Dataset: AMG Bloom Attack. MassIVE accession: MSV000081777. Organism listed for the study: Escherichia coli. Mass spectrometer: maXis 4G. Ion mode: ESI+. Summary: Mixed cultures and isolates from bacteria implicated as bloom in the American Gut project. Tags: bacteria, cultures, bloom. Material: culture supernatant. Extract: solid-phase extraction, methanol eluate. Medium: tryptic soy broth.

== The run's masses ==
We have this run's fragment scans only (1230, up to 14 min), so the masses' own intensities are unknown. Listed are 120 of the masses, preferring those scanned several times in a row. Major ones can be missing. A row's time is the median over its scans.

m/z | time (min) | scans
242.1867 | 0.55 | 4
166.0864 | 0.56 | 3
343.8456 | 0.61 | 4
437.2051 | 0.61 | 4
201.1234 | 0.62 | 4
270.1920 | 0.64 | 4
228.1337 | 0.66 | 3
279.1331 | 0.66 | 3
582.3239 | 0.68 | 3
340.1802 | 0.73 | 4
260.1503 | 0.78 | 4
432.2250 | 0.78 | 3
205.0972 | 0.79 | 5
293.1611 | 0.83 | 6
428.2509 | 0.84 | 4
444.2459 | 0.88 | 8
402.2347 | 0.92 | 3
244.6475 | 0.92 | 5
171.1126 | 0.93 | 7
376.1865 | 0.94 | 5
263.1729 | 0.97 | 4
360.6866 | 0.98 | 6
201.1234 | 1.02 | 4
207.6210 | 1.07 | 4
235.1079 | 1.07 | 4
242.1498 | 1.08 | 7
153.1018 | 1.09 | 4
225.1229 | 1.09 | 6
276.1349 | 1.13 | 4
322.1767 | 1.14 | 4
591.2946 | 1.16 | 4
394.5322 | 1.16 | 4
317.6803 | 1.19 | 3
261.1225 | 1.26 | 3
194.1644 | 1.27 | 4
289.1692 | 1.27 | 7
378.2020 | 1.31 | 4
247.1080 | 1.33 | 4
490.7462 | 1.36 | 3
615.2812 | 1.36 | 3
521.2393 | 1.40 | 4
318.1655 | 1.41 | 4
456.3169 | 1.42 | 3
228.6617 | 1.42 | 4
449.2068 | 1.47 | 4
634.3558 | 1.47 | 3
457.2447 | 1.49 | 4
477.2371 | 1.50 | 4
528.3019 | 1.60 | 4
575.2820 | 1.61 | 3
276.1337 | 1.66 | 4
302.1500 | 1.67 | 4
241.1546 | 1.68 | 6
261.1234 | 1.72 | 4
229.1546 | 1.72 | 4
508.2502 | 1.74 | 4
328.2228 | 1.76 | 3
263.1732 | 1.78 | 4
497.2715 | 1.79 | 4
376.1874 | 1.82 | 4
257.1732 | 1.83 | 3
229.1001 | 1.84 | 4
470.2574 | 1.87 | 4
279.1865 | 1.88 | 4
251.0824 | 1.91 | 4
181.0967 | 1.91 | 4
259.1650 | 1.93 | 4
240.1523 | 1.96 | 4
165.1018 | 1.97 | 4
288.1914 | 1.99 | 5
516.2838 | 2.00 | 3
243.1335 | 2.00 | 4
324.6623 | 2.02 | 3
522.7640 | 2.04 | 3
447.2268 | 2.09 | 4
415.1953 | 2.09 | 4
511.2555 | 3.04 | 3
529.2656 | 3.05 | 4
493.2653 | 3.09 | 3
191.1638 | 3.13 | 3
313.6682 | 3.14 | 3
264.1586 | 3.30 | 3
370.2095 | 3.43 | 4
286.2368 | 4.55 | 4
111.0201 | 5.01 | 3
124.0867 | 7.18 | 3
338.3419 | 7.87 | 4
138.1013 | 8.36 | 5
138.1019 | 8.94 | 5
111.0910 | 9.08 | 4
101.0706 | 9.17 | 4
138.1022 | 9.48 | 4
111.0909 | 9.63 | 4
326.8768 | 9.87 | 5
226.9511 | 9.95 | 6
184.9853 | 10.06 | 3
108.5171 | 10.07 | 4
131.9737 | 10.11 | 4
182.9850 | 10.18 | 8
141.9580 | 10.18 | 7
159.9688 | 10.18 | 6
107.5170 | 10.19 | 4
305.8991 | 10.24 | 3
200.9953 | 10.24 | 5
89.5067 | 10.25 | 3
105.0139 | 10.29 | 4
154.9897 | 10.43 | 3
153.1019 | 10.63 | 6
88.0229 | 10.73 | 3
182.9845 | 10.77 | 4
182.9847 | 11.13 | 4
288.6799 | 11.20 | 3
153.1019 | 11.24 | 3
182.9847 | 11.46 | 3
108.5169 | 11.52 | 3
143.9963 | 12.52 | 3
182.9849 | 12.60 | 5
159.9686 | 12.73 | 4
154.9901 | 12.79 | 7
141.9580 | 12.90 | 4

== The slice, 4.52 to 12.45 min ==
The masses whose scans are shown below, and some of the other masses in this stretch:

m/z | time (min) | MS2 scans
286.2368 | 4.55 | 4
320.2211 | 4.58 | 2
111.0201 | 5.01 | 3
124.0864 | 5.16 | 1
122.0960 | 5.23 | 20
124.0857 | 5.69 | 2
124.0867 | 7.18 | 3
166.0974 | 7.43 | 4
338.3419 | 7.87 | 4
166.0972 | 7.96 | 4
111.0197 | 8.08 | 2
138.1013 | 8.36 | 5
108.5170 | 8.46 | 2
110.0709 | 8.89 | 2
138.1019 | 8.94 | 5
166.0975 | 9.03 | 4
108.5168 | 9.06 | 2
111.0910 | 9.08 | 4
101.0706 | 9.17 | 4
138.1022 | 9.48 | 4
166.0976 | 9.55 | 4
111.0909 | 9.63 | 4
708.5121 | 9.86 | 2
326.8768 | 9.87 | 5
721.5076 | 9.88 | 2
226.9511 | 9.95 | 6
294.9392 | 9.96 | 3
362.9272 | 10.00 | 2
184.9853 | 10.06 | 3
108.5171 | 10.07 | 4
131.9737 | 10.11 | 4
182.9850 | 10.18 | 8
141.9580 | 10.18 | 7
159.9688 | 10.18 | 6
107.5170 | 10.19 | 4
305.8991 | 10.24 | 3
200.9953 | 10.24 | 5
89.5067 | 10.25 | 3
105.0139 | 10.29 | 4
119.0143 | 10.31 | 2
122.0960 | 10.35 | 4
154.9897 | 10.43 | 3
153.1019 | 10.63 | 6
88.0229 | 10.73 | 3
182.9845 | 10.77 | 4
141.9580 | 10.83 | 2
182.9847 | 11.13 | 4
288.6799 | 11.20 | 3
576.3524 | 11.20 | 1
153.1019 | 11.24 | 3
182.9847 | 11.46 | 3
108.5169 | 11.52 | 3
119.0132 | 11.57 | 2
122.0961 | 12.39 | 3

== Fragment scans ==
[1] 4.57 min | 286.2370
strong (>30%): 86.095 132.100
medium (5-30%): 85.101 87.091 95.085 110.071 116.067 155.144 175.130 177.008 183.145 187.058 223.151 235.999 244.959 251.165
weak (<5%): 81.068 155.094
Peaks explained: 132.100 C6H14NO2+, 95.085 C7H11+, 86.095 C5H12N+, 85.101 C6H13+. C16H32NO3+; most likely C16H31NO3 as [M+H]+. No structure assigned.
Chance of each structure for C16H31NO3 [M+H]+: Leu-C10:0, CCCCCCCCCC(=O)NC(CC(C)C)C(=O)O 0.21; 2-(decanoylamino)hexanoic acid, CCCCCCCCCC(=O)NC(CCCC)C(=O)O 0.09; not listed 0.70

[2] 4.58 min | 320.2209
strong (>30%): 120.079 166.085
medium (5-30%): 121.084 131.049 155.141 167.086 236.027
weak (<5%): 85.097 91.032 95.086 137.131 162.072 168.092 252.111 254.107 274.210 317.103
[M+H]+ of C19H29NO3. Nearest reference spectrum Phe-C10:0, C(=O)(O)C(Cc1ccccc1)NC(=O)CCCCCCCCC; the fit is partial, so an isomer is as likely.

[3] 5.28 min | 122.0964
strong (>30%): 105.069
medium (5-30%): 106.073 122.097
Composition C8H12N+; not identified further. Likely class: Benzene and substituted derivatives.

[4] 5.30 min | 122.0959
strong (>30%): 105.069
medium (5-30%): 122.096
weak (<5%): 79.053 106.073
Fragments: 105.069 C8H9+, 79.053 C6H7+. Composition C8H12N+; not identified further. Likely class: Benzene and substituted derivatives.

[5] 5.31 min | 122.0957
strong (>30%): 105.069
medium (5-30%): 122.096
Composition C8H12N+; not identified further. Likely class: Benzene and substituted derivatives.

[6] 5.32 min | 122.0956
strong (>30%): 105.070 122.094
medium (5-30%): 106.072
Composition C8H12N+; not identified further.

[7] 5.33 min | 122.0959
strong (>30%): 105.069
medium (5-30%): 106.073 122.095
Composition C8H12N+; not identified further.

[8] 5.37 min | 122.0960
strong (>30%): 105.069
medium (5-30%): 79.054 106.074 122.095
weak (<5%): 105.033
Composition C8H12N+; not identified further.

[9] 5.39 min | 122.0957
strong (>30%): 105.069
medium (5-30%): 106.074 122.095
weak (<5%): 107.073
Composition C8H12N+; not identified further.

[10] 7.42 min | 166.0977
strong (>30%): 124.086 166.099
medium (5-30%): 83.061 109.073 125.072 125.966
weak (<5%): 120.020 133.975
C8H12N3O+; most likely C8H11N3O as [M+H]+. No structure assigned.
Chance of each structure for C8H11N3O [M+H]+: N-(4,6-dimethylpyrimidin-2-yl)acetamide, CC(=O)Nc1nc(C)cc(C)n1 0.05; N-(2,5-dimethylpyrimidin-4-yl)acetamide, CC(=O)Nc1nc(C)ncc1C (in silico) 0.05; not listed 0.90

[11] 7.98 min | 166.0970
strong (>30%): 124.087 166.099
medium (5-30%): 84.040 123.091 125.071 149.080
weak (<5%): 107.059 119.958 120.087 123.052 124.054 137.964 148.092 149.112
Fragment formulas: 125.071 C6H9N2O+, 124.087 C6H10N3+, 123.091 C7H11N2+, 107.059 C6H7N2+. C8H12N3O+; most likely C8H11N3O as [M+H]+. No structure assigned. Likely class: Organonitrogen compounds.
Chance of each structure for C8H11N3O [M+H]+: N-(4,6-dimethylpyrimidin-2-yl)acetamide, CC(=O)Nc1nc(C)cc(C)n1 0.05; N-(2,5-dimethylpyrimidin-4-yl)acetamide, CC(=O)Nc1nc(C)ncc1C (in silico) 0.05; not listed 0.90

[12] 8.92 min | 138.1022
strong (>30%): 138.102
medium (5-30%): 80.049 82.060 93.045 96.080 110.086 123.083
Assigned product ions: 96.080 C6H10N+, 93.045 C5H5N2+, 80.049 C5H6N+. C7H12N3+; most likely C7H11N3 as [M+H]+. No structure assigned.
Chance of each structure for C7H11N3 [M+H]+: 5-N,5-N-dimethylpyridine-2,5-diamine, CN(C)c1ccc(N)nc1 0.04; 2-N,2-N-dimethylpyridine-2,5-diamine, CN(C)c1ccc(N)cn1 0.03; 1-(1H-pyrrol-2-yl)propylidenehydrazine, CCC(=NN)c1ccc[nH]1 0.03; not listed 0.90

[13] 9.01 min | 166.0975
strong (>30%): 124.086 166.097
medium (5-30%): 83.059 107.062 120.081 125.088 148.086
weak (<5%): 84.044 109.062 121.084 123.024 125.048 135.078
Assigned ions: 148.086 C8H10N3+, 124.086 C6H10N3+. C8H12N3O+; most likely C8H11N3O as [M+H]+. No structure assigned.
Chance of each structure for C8H11N3O [M+H]+: N-(4,6-dimethylpyrimidin-2-yl)acetamide, CC(=O)Nc1nc(C)cc(C)n1 0.05; N-(2,5-dimethylpyrimidin-4-yl)acetamide, CC(=O)Nc1nc(C)ncc1C (in silico) 0.05; not listed 0.90

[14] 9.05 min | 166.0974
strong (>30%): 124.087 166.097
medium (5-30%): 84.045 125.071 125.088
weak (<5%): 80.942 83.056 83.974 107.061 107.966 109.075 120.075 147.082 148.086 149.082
C8H12N3O+; most likely C8H11N3O as [M+H]+. No structure assigned.
Chance of each structure for C8H11N3O [M+H]+: N-(4,6-dimethylpyrimidin-2-yl)acetamide, CC(=O)Nc1nc(C)cc(C)n1 0.05; N-(2,5-dimethylpyrimidin-4-yl)acetamide, CC(=O)Nc1nc(C)ncc1C (in silico) 0.05; not listed 0.90

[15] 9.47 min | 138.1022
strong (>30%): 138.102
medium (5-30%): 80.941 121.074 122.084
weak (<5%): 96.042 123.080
C7H12N3+; most likely C7H11N3 as [M+H]+. No structure assigned.
Chance of each structure for C7H11N3 [M+H]+: 2,4,6-triaminotoluene, Cc1c(N)cc(N)cc1N 0.37; 5-imino-4-methylcyclohexa-1,3-diene-1,2-diamine, CC1=CC(N)=C(N)CC1=N 0.09; N,N-diamino-5-methylidenecyclohexa-1,3-dien-1-amine, C=C1C=CC=C(N(N)N)C1 0.04; not listed 0.50

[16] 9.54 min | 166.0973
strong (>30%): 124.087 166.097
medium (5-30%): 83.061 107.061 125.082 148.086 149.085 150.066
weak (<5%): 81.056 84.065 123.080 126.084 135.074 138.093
Assigned product ions: 150.066 C7H8N3O+, 148.086 C8H10N3+, 124.087 C6H10N3+, 107.061 C6H7N2+, 83.061 C4H7N2+. C8H12N3O+; most likely C8H11N3O as [M+H]+. No structure assigned.
Chance of each structure for C8H11N3O [M+H]+: N-(2,5-dimethylpyrimidin-4-yl)acetamide, CC(=O)Nc1nc(C)ncc1C (in silico) 0.09; CC(=O)Nc1cnc(C)nc1C (in silico) 0.04; CC(=O)Nc1nc(C)cnc1C (in silico) 0.04; not listed 0.83

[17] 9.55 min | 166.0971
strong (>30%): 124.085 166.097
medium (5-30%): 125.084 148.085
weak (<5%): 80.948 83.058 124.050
Fragments: 148.085 C8H10N3+, 124.085 C6H10N3+, 124.050 C5H6N3O+. C8H12N3O+; most likely C8H11N3O as [M+H]+. No structure assigned.
Chance of each structure for C8H11N3O [M+H]+: N-(4,6-dimethylpyrimidin-2-yl)acetamide, CC(=O)Nc1nc(C)cc(C)n1 0.05; N-(2,5-dimethylpyrimidin-4-yl)acetamide, CC(=O)Nc1nc(C)ncc1C (in silico) 0.05; not listed 0.90

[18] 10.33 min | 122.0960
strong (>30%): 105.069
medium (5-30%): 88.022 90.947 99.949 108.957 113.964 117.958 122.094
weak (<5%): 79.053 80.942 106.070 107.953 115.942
Composition C8H12N+; not identified further. Likely class: Benzene and substituted derivatives.

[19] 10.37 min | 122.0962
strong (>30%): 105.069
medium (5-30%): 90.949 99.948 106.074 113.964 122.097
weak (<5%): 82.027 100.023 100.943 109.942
Composition C8H12N+; not identified further.

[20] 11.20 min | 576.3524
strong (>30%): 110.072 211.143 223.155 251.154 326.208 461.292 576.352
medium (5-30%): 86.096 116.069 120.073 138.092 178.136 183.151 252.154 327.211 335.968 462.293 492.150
C28H46N7O6+; most likely C28H45N7O6 as [M+H]+. No structure assigned.
Chance of each structure for C28H45N7O6 [M+H]+: CC(C)CC(NC(=O)C1CCCN1C(=O)C(CC(C)C)NC(=O)C(N)Cc1cnc[nH]1)C(=O)N1CCCC1C(=O)O 0.13; CCC(C)C(NC(=O)C1CCCN1C(=O)C(NC(=O)C(N)Cc1cnc[nH]1)C(C)CC)C(=O)N1CCCC1C(=O)O (in silico) 0.04; CCC(C)C(NC(=O)C(N)Cc1cnc[nH]1)C(=O)N1CCCC1C(=O)NC(CC(C)C)C(=O)N1CCCC1C(=O)O (in silico) 0.03; not listed 0.80

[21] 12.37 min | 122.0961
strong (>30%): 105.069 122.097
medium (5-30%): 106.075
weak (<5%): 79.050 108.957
Composition C8H12N+; not identified further.

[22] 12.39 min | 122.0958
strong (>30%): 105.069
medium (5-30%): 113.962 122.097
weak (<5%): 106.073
Composition C8H12N+; not identified further. Likely class: Benzene and substituted derivatives.

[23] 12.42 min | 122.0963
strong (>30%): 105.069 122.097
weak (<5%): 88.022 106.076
Composition C8H12N+; not identified further.

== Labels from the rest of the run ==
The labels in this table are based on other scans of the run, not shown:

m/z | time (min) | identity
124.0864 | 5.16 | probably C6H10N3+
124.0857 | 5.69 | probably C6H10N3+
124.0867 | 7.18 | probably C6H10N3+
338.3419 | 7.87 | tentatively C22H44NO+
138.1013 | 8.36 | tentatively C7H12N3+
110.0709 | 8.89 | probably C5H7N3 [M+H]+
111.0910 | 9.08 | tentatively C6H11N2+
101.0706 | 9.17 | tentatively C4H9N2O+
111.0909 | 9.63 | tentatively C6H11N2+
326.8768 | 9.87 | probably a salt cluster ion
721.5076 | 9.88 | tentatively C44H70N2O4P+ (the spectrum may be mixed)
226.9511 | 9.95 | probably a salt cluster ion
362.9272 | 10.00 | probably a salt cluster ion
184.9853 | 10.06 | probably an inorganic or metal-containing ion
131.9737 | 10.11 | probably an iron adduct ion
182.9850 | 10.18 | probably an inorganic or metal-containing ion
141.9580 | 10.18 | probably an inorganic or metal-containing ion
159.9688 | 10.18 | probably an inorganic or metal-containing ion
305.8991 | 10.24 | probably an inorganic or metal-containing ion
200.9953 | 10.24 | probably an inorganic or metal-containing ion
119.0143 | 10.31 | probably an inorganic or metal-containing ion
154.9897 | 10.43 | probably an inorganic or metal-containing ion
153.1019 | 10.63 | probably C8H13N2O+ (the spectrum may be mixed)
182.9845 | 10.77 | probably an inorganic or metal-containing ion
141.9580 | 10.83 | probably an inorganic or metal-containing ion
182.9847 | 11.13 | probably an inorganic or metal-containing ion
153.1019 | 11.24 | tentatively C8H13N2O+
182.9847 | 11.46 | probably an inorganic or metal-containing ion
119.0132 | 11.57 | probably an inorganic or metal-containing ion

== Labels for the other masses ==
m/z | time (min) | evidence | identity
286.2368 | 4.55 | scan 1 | probably C16H31NO3 [M+H]+
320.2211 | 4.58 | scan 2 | tentatively Phe-C10:0 or an isomer, C19H29NO3 [M+H]+
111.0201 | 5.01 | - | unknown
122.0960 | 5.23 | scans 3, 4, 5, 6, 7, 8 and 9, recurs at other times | C8H12N+ (perhaps background, or a peak's tail)
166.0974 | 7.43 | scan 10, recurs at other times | probably C8H11N3O [M+H]+ (perhaps background, or a peak's tail)
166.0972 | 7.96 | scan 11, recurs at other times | probably C8H11N3O [M+H]+ (perhaps background, or a peak's tail)
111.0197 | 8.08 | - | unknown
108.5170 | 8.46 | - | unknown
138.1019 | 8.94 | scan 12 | probably C7H11N3 [M+H]+
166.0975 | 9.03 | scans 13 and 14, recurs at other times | probably C8H11N3O [M+H]+ (perhaps background, or a peak's tail)
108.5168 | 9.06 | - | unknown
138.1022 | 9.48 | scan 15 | probably C7H11N3 [M+H]+
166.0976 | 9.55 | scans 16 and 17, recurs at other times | probably C8H11N3O [M+H]+ (perhaps background, or a peak's tail)
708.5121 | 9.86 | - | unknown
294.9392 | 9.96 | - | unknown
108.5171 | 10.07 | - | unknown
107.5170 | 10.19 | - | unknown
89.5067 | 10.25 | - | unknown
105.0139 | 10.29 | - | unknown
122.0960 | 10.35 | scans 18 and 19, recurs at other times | C8H12N+ (perhaps background, or a peak's tail)
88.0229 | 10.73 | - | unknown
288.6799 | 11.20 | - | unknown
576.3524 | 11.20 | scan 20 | probably C28H45N7O6 [M+H]+
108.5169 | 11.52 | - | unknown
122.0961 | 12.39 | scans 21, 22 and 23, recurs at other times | C8H12N+ (perhaps background, or a peak's tail)